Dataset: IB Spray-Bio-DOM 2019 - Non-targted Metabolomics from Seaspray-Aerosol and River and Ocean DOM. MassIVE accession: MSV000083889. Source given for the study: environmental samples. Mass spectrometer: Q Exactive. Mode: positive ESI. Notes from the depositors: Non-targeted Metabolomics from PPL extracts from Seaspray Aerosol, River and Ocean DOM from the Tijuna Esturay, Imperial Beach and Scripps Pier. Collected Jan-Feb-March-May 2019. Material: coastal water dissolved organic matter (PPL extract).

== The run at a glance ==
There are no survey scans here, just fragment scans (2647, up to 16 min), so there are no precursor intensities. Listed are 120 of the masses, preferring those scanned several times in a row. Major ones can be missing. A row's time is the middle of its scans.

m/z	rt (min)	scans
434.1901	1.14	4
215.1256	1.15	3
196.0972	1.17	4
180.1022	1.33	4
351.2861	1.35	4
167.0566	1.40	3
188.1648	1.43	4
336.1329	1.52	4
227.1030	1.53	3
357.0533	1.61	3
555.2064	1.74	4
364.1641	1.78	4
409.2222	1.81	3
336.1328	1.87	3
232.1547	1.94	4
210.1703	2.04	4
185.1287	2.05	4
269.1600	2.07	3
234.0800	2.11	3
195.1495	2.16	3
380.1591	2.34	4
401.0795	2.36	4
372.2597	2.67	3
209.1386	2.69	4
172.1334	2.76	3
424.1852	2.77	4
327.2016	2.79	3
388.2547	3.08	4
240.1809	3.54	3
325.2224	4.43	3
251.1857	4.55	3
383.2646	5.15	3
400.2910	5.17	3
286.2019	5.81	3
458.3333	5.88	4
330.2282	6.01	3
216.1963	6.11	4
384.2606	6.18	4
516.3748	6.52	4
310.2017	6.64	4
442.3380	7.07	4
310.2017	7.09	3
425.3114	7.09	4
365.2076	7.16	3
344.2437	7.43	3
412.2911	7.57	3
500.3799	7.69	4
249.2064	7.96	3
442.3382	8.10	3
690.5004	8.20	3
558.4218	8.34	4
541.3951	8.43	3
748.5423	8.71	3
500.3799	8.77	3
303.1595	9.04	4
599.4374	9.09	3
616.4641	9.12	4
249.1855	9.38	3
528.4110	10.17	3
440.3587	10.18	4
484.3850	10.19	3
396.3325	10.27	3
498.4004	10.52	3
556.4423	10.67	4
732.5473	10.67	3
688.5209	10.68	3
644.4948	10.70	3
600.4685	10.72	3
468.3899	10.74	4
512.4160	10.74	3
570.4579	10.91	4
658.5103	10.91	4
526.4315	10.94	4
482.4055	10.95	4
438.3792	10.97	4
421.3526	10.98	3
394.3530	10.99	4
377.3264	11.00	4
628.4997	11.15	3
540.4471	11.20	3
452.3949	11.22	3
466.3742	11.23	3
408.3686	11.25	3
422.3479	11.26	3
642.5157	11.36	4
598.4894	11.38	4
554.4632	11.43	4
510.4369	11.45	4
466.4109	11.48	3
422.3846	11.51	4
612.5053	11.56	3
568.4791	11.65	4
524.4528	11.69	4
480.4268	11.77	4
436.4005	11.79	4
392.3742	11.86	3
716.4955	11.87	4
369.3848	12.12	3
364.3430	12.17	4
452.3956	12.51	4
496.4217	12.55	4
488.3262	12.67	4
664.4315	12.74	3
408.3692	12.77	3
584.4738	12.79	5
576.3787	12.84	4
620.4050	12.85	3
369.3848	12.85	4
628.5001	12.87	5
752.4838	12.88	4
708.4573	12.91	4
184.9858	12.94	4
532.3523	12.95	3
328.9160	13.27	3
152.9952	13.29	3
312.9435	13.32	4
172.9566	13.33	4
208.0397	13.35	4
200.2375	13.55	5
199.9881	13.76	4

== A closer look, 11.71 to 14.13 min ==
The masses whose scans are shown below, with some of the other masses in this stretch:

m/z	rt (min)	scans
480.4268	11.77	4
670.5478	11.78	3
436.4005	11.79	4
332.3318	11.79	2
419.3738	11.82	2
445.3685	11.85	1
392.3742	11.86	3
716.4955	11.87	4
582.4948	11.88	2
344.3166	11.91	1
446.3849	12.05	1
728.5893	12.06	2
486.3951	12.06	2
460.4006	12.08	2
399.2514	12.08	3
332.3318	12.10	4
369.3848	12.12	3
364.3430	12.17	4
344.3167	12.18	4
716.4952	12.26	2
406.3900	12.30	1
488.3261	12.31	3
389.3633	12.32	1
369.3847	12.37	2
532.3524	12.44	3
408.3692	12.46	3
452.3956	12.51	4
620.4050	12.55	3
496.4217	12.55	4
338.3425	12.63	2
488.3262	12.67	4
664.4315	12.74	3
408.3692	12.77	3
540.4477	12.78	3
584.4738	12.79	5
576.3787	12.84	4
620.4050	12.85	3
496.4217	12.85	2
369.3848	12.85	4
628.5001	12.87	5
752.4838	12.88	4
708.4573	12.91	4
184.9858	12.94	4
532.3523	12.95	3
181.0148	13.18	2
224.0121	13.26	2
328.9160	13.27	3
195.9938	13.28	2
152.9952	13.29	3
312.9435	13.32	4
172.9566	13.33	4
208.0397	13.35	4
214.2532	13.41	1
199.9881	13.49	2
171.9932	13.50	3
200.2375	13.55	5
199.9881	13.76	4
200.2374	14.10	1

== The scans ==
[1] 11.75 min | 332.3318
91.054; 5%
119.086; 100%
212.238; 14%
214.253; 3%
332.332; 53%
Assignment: Composition C23H42N+; not identified further. Class: Benzene and substituted derivatives.
Peak assignments: m/z 91.054 C7H7+ | m/z 119.086 C9H11+ | m/z 212.238 C14H30N+ | m/z 332.332 C23H42N+ precursor

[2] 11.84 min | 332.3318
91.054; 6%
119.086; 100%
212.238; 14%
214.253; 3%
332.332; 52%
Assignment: Composition C23H42N+; not identified further.
Peak assignments: m/z 91.054 C7H7+ | m/z 119.086 C9H11+ | m/z 212.238 C14H30N+ | m/z 332.332 C23H42N+ precursor

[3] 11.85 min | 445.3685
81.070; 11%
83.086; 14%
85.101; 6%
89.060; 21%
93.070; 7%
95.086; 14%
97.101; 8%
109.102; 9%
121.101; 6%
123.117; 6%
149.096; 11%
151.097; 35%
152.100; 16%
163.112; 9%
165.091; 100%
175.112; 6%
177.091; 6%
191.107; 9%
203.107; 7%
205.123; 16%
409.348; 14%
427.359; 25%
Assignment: Composition C29H49O3+; not identified further.
Peak assignments: m/z 81.070 C6H9+ | m/z 83.086 C6H11+ | m/z 85.101 C6H13+ | m/z 93.070 C7H9+ | m/z 95.086 C7H11+ | m/z 97.101 C7H13+ | m/z 109.102 C8H13+ | m/z 121.101 C9H13+ | m/z 123.117 C9H15+ | m/z 149.096 C10H13O+ | m/z 163.112 C11H15O+ | m/z 165.091 C10H13O2+ | m/z 175.112 C12H15O+ | m/z 177.091 C11H13O2+ | m/z 191.107 C12H15O2+ | m/z 203.107 C13H15O2+ | m/z 205.123 C13H17O2+ | m/z 409.348 C29H45O+ (2 H2O lost) | m/z 427.359 C29H47O2+ (H2O lost)
Candidates for C29H48O3 [M+H]+, with the chance of each: Cc1c(C)c2c(c(C)c1O)CC(=O)C(C)(CCCC(C)CCCC(C)CCCC(C)C)O2 9% | Cc1c(C)c2c(c(C)c1O)CCC(C)(CCCC(C)CCCC(C)CCCC1(C)CO1)O2 (in silico) 7% | Cc1c(C)c2c(c(C)c1O)CCC(C)(CCCC(C)CCCC(C)CCC1OC1(C)C)O2 (in silico) 3% | something else 81%

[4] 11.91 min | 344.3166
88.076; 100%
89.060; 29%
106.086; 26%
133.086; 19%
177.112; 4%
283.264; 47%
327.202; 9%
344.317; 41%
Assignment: Likely formula C20H41NO3 ([M+H]+, ion C20H42NO3+). Class: Fatty Acyls.
Peak assignments: m/z 88.076 C4H10NO+ | m/z 106.086 C4H12NO2+ | m/z 283.264 C18H35O2+ (C2H7NO lost) | m/z 344.317 C20H42NO3+ precursor
Candidates for C20H41NO3 [M+H]+, with the chance of each: N,N-bis(2-hydroxyethyl)hexadecanamide, CCCCCCCCCCCCCCCC(=O)N(CCO)CCO 22% | 2-(2-hydroxyethylamino)ethyl hexadecanoate, CCCCCCCCCCCCCCCC(=O)OCCNCCO (in silico) 4% | something else 74%

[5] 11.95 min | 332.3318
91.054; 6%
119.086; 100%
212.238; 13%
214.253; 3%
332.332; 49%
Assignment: Composition C23H42N+; not identified further. Class: Benzene and substituted derivatives.
Peak assignments: m/z 91.054 C7H7+ | m/z 119.086 C9H11+ | m/z 212.238 C14H30N+ | m/z 332.332 C23H42N+ precursor

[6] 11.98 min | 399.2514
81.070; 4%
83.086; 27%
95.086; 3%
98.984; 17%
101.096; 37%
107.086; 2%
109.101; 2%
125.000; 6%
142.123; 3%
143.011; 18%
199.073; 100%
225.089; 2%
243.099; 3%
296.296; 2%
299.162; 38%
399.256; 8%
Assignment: [M+H]+ of C18H39O7P. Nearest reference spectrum Tri(butoxyethyl)phosphate, CCCCOCCOP(=O)(OCCOCCCC)OCCOCCCC; the fit is partial, so an isomer is as likely.
Peak assignments: m/z 83.086 C6H11+ | m/z 98.984 H4O4P+ | m/z 101.096 C6H13O+ | m/z 125.000 C2H6O4P+ | m/z 143.011 C2H8O5P+ | m/z 199.073 C6H16O5P+ | m/z 225.089 C8H18O5P+ | m/z 243.099 C8H20O6P+ | m/z 299.162 C12H28O6P+ | m/z 399.256 C18H40O7P+ precursor

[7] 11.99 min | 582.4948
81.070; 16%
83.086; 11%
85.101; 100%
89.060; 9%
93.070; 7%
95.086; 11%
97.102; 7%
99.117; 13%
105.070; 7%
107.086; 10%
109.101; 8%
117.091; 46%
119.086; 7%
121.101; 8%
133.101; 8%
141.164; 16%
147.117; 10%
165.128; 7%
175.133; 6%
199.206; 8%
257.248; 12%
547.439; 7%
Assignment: Likely formula C31H64O8 ([M+NH4]+, ion C31H68NO8+). Class: Organooxygen compounds.
Peak assignments: m/z 81.070 C6H9+ | m/z 83.086 C6H11+ | m/z 85.101 C6H13+ | m/z 93.070 C7H9+ | m/z 95.086 C7H11+ | m/z 97.102 C7H13+ | m/z 99.117 C7H15+ | m/z 105.070 C8H9+ | m/z 107.086 C8H11+ | m/z 109.101 C8H13+ | m/z 117.091 C6H13O2+ | m/z 119.086 C9H11+ | m/z 121.101 C9H13+ | m/z 141.164 C10H21+ | m/z 147.117 C11H15+ | m/z 165.128 C11H17O+ | m/z 175.133 C9H19O3+ | m/z 199.206 C13H27O+ | m/z 257.248 C16H33O2+
Candidates for C31H64O8 [M+NH4]+, with the chance of each: CCCCCCCCCCOCC(C)OCC(C)OCC(C)OCC(C)OCC(C)OCC(C)OCC(C)O (in silico) 12% | something else 88%

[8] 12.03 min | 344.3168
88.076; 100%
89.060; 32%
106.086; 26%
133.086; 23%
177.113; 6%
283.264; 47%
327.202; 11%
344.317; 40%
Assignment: Likely formula C20H41NO3 ([M+H]+, ion C20H42NO3+). Class: Fatty Acyls.
Peak assignments: m/z 88.076 C4H10NO+ | m/z 106.086 C4H12NO2+ | m/z 283.264 C18H35O2+ (C2H7NO lost) | m/z 344.317 C20H42NO3+ precursor
Candidates for C20H41NO3 [M+H]+, with the chance of each: N,N-bis(2-hydroxyethyl)hexadecanamide, CCCCCCCCCCCCCCCC(=O)N(CCO)CCO 22% | 2-(2-hydroxyethylamino)ethyl hexadecanoate, CCCCCCCCCCCCCCCC(=O)OCCNCCO (in silico) 4% | something else 74%

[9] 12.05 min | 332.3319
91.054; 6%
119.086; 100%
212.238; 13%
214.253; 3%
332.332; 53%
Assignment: Composition C23H42N+; not identified further.
Peak assignments: m/z 91.054 C7H7+ | m/z 119.086 C9H11+ | m/z 212.238 C14H30N+ | m/z 332.332 C23H42N+ precursor

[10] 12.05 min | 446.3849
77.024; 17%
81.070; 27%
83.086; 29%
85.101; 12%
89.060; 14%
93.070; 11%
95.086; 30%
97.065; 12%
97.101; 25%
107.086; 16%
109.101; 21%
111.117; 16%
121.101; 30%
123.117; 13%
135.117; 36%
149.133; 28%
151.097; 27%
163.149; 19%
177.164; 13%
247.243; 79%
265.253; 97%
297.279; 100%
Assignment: Composition C25H52NO5+; not identified further. Another ion of the same compound would help confirm this.
Peak assignments: m/z 77.024 C2H5O3+ | m/z 81.070 C6H9+ | m/z 83.086 C6H11+ | m/z 85.101 C6H13+ | m/z 93.070 C7H9+ | m/z 95.086 C7H11+ | m/z 97.065 C6H9O+ | m/z 97.101 C7H13+ | m/z 107.086 C8H11+ | m/z 109.101 C8H13+ | m/z 111.117 C8H15+ | m/z 121.101 C9H13+ | m/z 123.117 C9H15+ | m/z 135.117 C10H15+ | m/z 149.133 C11H17+ | m/z 151.097 C6H15O4+ | m/z 163.149 C12H19+ | m/z 177.164 C13H21+ | m/z 297.279 C19H37O2+

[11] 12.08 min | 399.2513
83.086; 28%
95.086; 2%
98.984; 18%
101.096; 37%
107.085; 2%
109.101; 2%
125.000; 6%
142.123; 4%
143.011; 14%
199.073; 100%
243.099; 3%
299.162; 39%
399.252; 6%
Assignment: C18H39O7P, seen as [M+H]+. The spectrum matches Tri(butoxyethyl)phosphate, CCCCOCCOP(=O)(OCCOCCCC)OCCOCCCC (MSI level 2).
Peak assignments: m/z 83.086 C6H11+ | m/z 98.984 H4O4P+ | m/z 101.096 C6H13O+ | m/z 125.000 C2H6O4P+ | m/z 143.011 C2H8O5P+ | m/z 199.073 C6H16O5P+ | m/z 243.099 C8H20O6P+ | m/z 299.162 C12H28O6P+ | m/z 399.252 C18H40O7P+ precursor

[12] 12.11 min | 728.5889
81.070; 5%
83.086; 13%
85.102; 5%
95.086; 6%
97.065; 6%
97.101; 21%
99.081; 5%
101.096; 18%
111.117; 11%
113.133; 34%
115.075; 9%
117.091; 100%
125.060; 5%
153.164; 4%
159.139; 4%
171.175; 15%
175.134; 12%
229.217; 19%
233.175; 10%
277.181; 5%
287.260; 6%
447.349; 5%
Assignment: Likely formula C38H78O11 ([M+NH4]+, ion C38H82NO11+).
Peak assignments: m/z 81.070 C6H9+ | m/z 83.086 C6H11+ | m/z 85.102 C6H13+ | m/z 95.086 C7H11+ | m/z 97.065 C6H9O+ | m/z 97.101 C7H13+ | m/z 99.081 C6H11O+ | m/z 101.096 C6H13O+ | m/z 111.117 C8H15+ | m/z 113.133 C8H17+ | m/z 115.075 C6H11O2+ | m/z 117.091 C6H13O2+ | m/z 125.060 C7H9O2+ | m/z 153.164 C11H21+ | m/z 159.139 C9H19O2+ | m/z 171.175 C11H23O+ | m/z 175.134 C9H19O3+ | m/z 229.217 C14H29O2+ | m/z 233.175 C12H25O4+ | m/z 277.181 C17H25O3+
Candidates for C38H78O11 [M+NH4]+, with the chance of each: CCCCCCCCOC(C)COC(C)COC(C)COC(C)COC(C)COC(C)COC(C)COC(C)COC(C)COC(C)CO 15% | CCCCCCCCOCC(C)OCC(C)OCC(C)OCC(C)OCC(C)OCC(C)OCC(C)OCC(C)OCC(C)OCC(C)O (in silico) 12% | something else 73%

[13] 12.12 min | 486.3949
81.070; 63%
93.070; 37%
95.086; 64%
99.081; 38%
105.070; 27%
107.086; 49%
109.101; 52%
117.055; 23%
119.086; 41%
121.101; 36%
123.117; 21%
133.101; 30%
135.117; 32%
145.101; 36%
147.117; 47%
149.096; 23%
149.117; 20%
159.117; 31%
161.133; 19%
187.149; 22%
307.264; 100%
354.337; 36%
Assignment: Composition C31H52NO3+; not identified further. Class: Prenol lipids.
Peak assignments: m/z 81.070 C6H9+ | m/z 93.070 C7H9+ | m/z 95.086 C7H11+ | m/z 99.081 C6H11O+ | m/z 105.070 C8H9+ | m/z 107.086 C8H11+ | m/z 109.101 C8H13+ | m/z 117.055 C5H9O3+ | m/z 119.086 C9H11+ | m/z 121.101 C9H13+ | m/z 123.117 C9H15+ | m/z 135.117 C10H15+ | m/z 145.101 C11H13+ | m/z 147.117 C11H15+ | m/z 149.096 C10H13O+ | m/z 149.117 C7H17O3+ | m/z 159.117 C12H15+ | m/z 161.133 C12H17+ | m/z 187.149 C14H19+ | m/z 307.264 C20H35O2+ | m/z 354.337 C22H44NO2+

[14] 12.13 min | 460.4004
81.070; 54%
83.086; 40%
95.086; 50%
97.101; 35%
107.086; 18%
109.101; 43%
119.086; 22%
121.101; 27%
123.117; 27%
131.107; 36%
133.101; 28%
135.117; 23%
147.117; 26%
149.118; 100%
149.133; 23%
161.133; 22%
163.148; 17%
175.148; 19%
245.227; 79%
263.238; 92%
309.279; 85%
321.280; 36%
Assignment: Composition C26H54NO5+; not identified further. Another ion of the same compound would help confirm this.
Peak assignments: m/z 81.070 C6H9+ | m/z 83.086 C6H11+ | m/z 95.086 C7H11+ | m/z 97.101 C7H13+ | m/z 107.086 C8H11+ | m/z 109.101 C8H13+ | m/z 119.086 C9H11+ | m/z 121.101 C9H13+ | m/z 123.117 C9H15+ | m/z 131.107 C7H15O2+ | m/z 135.117 C10H15+ | m/z 147.117 C11H15+ | m/z 149.118 C7H17O3+ | m/z 149.133 C11H17+ | m/z 161.133 C12H17+ | m/z 163.148 C12H19+ | m/z 175.148 C13H19+ | m/z 245.227 C18H29+

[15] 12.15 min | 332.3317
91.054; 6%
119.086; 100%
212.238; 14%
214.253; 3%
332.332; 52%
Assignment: Composition C23H42N+; not identified further.
Peak assignments: m/z 91.054 C7H7+ | m/z 119.086 C9H11+ | m/z 212.238 C14H30N+ | m/z 332.332 C23H42N+ precursor

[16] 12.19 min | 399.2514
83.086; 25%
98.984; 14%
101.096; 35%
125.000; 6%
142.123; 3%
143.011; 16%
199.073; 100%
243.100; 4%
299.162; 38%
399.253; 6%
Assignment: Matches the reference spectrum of Tri(butoxyethyl)phosphate. Formula C18H39O7P, ion [M+H]+, structure CCCCOCCOP(=O)(OCCOCCCC)OCCOCCCC. Stereochemistry is not determined.
Peak assignments: m/z 83.086 C6H11+ | m/z 98.984 H4O4P+ | m/z 101.096 C6H13O+ | m/z 125.000 C2H6O4P+ | m/z 143.011 C2H8O5P+ | m/z 199.073 C6H16O5P+ | m/z 243.100 C8H20O6P+ | m/z 299.162 C12H28O6P+ | m/z 399.253 C18H40O7P+ precursor

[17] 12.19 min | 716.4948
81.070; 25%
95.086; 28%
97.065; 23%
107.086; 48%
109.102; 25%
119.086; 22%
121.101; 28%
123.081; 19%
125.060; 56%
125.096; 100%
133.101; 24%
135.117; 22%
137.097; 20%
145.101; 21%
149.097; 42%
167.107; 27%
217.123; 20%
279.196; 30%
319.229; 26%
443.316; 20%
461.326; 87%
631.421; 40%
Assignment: Composition C38H70NO11+; not identified further.
Peak assignments: m/z 81.070 C6H9+ | m/z 95.086 C7H11+ | m/z 97.065 C6H9O+ | m/z 107.086 C8H11+ | m/z 109.102 C8H13+ | m/z 119.086 C9H11+ | m/z 121.101 C9H13+ | m/z 123.081 C8H11O+ | m/z 125.060 C7H9O2+ | m/z 125.096 C8H13O+ | m/z 135.117 C10H15+ | m/z 137.097 C9H13O+ | m/z 145.101 C11H13+ | m/z 149.097 C10H13O+ | m/z 167.107 C10H15O2+ | m/z 217.123 C14H17O2+ | m/z 279.196 C17H27O3+ | m/z 319.229 C23H29N+• | m/z 631.421 C37H59O8+

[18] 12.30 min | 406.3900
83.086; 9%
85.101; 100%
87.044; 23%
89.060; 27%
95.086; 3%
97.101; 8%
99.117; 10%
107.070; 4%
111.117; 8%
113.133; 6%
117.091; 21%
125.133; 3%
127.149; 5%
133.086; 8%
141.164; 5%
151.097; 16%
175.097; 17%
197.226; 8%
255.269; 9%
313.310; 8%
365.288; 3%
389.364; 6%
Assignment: Likely formula C23H48O4 ([M+NH4]+, ion C23H52NO4+).
Peak assignments: m/z 83.086 C6H11+ | m/z 85.101 C6H13+ | m/z 87.044 C4H7O2+ | m/z 97.101 C7H13+ | m/z 99.117 C7H15+ | m/z 107.070 C4H11O3+ | m/z 111.117 C8H15+ | m/z 113.133 C8H17+ | m/z 117.091 C6H13O2+ | m/z 127.149 C9H19+ | m/z 141.164 C10H21+ | m/z 151.097 C6H15O4+ | m/z 197.226 C14H29+ | m/z 313.310 C20H41O2+ | m/z 389.364 C23H49O4+ (NH3 lost)
Candidates for C23H48O4 [M+NH4]+, with the chance of each: CCCCCCCCCCCCCCOCC(C)OCC(C)OCC(C)O 23% | 2-[2-(2-tetradecoxypropoxy)propoxy]propan-1-ol, CCCCCCCCCCCCCCOC(C)COC(C)COC(C)CO 3% | something else 74%

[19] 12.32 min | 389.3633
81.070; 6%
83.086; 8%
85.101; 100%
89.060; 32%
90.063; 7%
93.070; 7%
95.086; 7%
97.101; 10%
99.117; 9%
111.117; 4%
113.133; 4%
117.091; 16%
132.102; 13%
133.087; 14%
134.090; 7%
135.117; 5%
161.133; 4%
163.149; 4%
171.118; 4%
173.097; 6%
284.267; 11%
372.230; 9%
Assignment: Comes out with scan 18, and together they fit one molecule, C23H48O4, as [M+NH4]+ there and [M+H]+ here. The ion is then C23H49O4+.
Peak assignments: m/z 81.070 C6H9+ | m/z 83.086 C6H11+ | m/z 85.101 C6H13+ | m/z 93.070 C7H9+ | m/z 95.086 C7H11+ | m/z 97.101 C7H13+ | m/z 99.117 C7H15+ | m/z 117.091 C6H13O2+ | m/z 135.117 C10H15+ | m/z 161.133 C12H17+ | m/z 163.149 C12H19+
Candidates for C23H48O4 [M+H]+, with the chance of each: 2-[2-(2-heptadecoxyethoxy)ethoxy]ethanol, CCCCCCCCCCCCCCCCCOCCOCCOCCO 26% | something else 74%

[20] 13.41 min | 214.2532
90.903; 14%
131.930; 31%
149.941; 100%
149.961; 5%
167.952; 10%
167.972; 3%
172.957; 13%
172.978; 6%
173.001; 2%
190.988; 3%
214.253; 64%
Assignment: Ion formula probably C14H32N+. Much of the strong signal is not assigned to this ion.

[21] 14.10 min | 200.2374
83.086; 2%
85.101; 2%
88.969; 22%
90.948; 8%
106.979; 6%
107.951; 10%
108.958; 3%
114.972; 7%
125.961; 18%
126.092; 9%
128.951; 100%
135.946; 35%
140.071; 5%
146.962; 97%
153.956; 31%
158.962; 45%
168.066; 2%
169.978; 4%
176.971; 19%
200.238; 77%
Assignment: Ion formula probably C13H30N+. The call may need more than this one scan. Much of the strong signal is not assigned to this ion.

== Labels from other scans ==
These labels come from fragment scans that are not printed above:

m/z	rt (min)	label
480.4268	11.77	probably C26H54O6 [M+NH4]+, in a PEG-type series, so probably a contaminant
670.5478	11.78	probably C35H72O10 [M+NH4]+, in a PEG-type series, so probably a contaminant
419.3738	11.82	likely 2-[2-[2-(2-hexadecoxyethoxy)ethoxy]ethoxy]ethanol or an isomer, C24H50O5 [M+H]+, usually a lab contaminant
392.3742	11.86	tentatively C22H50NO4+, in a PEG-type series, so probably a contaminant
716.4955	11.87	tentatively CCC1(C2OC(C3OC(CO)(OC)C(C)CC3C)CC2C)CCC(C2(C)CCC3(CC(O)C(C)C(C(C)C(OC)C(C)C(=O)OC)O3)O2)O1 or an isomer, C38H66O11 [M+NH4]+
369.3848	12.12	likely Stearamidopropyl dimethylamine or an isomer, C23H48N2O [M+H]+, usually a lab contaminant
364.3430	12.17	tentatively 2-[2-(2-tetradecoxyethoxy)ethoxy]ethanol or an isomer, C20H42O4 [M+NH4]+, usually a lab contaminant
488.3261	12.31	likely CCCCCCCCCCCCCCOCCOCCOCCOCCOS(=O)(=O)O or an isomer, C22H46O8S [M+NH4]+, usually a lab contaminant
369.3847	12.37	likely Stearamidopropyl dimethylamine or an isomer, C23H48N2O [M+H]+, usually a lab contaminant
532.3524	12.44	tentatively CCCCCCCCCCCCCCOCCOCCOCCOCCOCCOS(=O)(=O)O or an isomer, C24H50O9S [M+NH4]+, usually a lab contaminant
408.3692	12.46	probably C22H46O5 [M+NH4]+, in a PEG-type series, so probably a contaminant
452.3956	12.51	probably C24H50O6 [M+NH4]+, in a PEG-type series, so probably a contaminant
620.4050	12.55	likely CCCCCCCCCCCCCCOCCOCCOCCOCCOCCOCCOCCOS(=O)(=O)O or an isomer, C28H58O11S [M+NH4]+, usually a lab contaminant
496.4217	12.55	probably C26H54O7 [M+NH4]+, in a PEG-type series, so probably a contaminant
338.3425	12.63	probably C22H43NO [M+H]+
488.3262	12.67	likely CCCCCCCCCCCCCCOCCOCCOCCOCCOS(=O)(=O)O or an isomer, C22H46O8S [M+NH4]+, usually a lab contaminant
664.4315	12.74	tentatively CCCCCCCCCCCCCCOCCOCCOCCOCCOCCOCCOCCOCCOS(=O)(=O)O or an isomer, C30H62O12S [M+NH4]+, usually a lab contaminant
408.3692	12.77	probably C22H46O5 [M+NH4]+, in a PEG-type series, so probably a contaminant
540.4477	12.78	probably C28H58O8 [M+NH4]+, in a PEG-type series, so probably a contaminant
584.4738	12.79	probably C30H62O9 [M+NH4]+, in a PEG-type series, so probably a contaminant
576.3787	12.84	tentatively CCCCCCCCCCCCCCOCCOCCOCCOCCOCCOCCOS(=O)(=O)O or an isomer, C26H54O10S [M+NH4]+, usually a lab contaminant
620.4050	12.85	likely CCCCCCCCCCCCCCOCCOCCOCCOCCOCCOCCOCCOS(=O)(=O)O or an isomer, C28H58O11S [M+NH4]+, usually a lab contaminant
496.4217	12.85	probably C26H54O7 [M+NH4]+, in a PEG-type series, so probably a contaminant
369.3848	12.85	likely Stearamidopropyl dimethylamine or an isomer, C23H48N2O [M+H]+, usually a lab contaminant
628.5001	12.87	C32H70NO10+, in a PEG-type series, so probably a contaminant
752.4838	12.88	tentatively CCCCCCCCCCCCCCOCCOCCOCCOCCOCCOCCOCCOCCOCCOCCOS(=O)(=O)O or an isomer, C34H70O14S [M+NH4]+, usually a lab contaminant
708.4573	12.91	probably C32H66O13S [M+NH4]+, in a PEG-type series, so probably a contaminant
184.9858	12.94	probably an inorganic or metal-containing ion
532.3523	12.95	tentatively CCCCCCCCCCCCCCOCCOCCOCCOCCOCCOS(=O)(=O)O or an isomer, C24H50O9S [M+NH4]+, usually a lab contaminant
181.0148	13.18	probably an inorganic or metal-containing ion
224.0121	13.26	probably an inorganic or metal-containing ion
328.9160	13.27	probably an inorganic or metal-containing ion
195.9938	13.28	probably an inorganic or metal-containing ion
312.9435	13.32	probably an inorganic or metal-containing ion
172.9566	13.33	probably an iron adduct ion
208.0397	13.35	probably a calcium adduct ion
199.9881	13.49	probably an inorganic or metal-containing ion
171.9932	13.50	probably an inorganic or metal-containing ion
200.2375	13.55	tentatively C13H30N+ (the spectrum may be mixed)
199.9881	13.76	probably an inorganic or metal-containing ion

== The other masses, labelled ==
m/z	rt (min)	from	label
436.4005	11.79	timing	probably [M+NH4]+ of the molecule that gives 419.3738 (C24H50O5), usually a lab contaminant
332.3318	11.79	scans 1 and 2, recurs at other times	C23H42N+ (perhaps background, or a peak's tail)
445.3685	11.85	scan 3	C29H49O3+
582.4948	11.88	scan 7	probably C31H64O8 [M+NH4]+, in a PEG-type series, so probably a contaminant
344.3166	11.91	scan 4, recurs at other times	probably C20H41NO3 [M+H]+ (perhaps background, or a peak's tail)
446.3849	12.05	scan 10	probably C25H52NO5+
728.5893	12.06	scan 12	probably C38H78O11 [M+NH4]+
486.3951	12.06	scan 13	C31H52NO3+
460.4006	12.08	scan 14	probably C26H54NO5+
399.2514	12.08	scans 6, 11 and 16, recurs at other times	putatively Tri(butoxyethyl)phosphate, C18H39O7P [M+H]+, usually a lab contaminant (perhaps background, or a peak's tail)
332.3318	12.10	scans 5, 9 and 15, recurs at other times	C23H42N+ (perhaps background, or a peak's tail)
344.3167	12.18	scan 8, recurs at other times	probably C20H41NO3 [M+H]+ (perhaps background, or a peak's tail)
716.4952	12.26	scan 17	C38H70NO11+
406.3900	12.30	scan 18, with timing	probably [M+NH4]+ of the molecule that gives 389.3633 (C23H48O4)
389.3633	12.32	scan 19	probably C23H48O4 [M+H]+
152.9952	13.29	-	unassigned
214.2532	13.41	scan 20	tentatively C14H32N+ (the spectrum may be mixed)
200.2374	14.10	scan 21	tentatively C13H30N+ (the spectrum may be mixed)

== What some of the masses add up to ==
- At 11.82 min, 2 masses probably come from one molecule, likely 2-[2-[2-(2-hexadecoxyethoxy)ethoxy]ethoxy]ethanol or an isomer (C24H50O5), usually a lab contaminant: 419.3738 [M+H]+ and 436.4005 [M+NH4]+.
- At 12.32 min, 2 masses probably come from one molecule, C23H48O4: 389.3633 [M+H]+ and 406.3900 [M+NH4]+.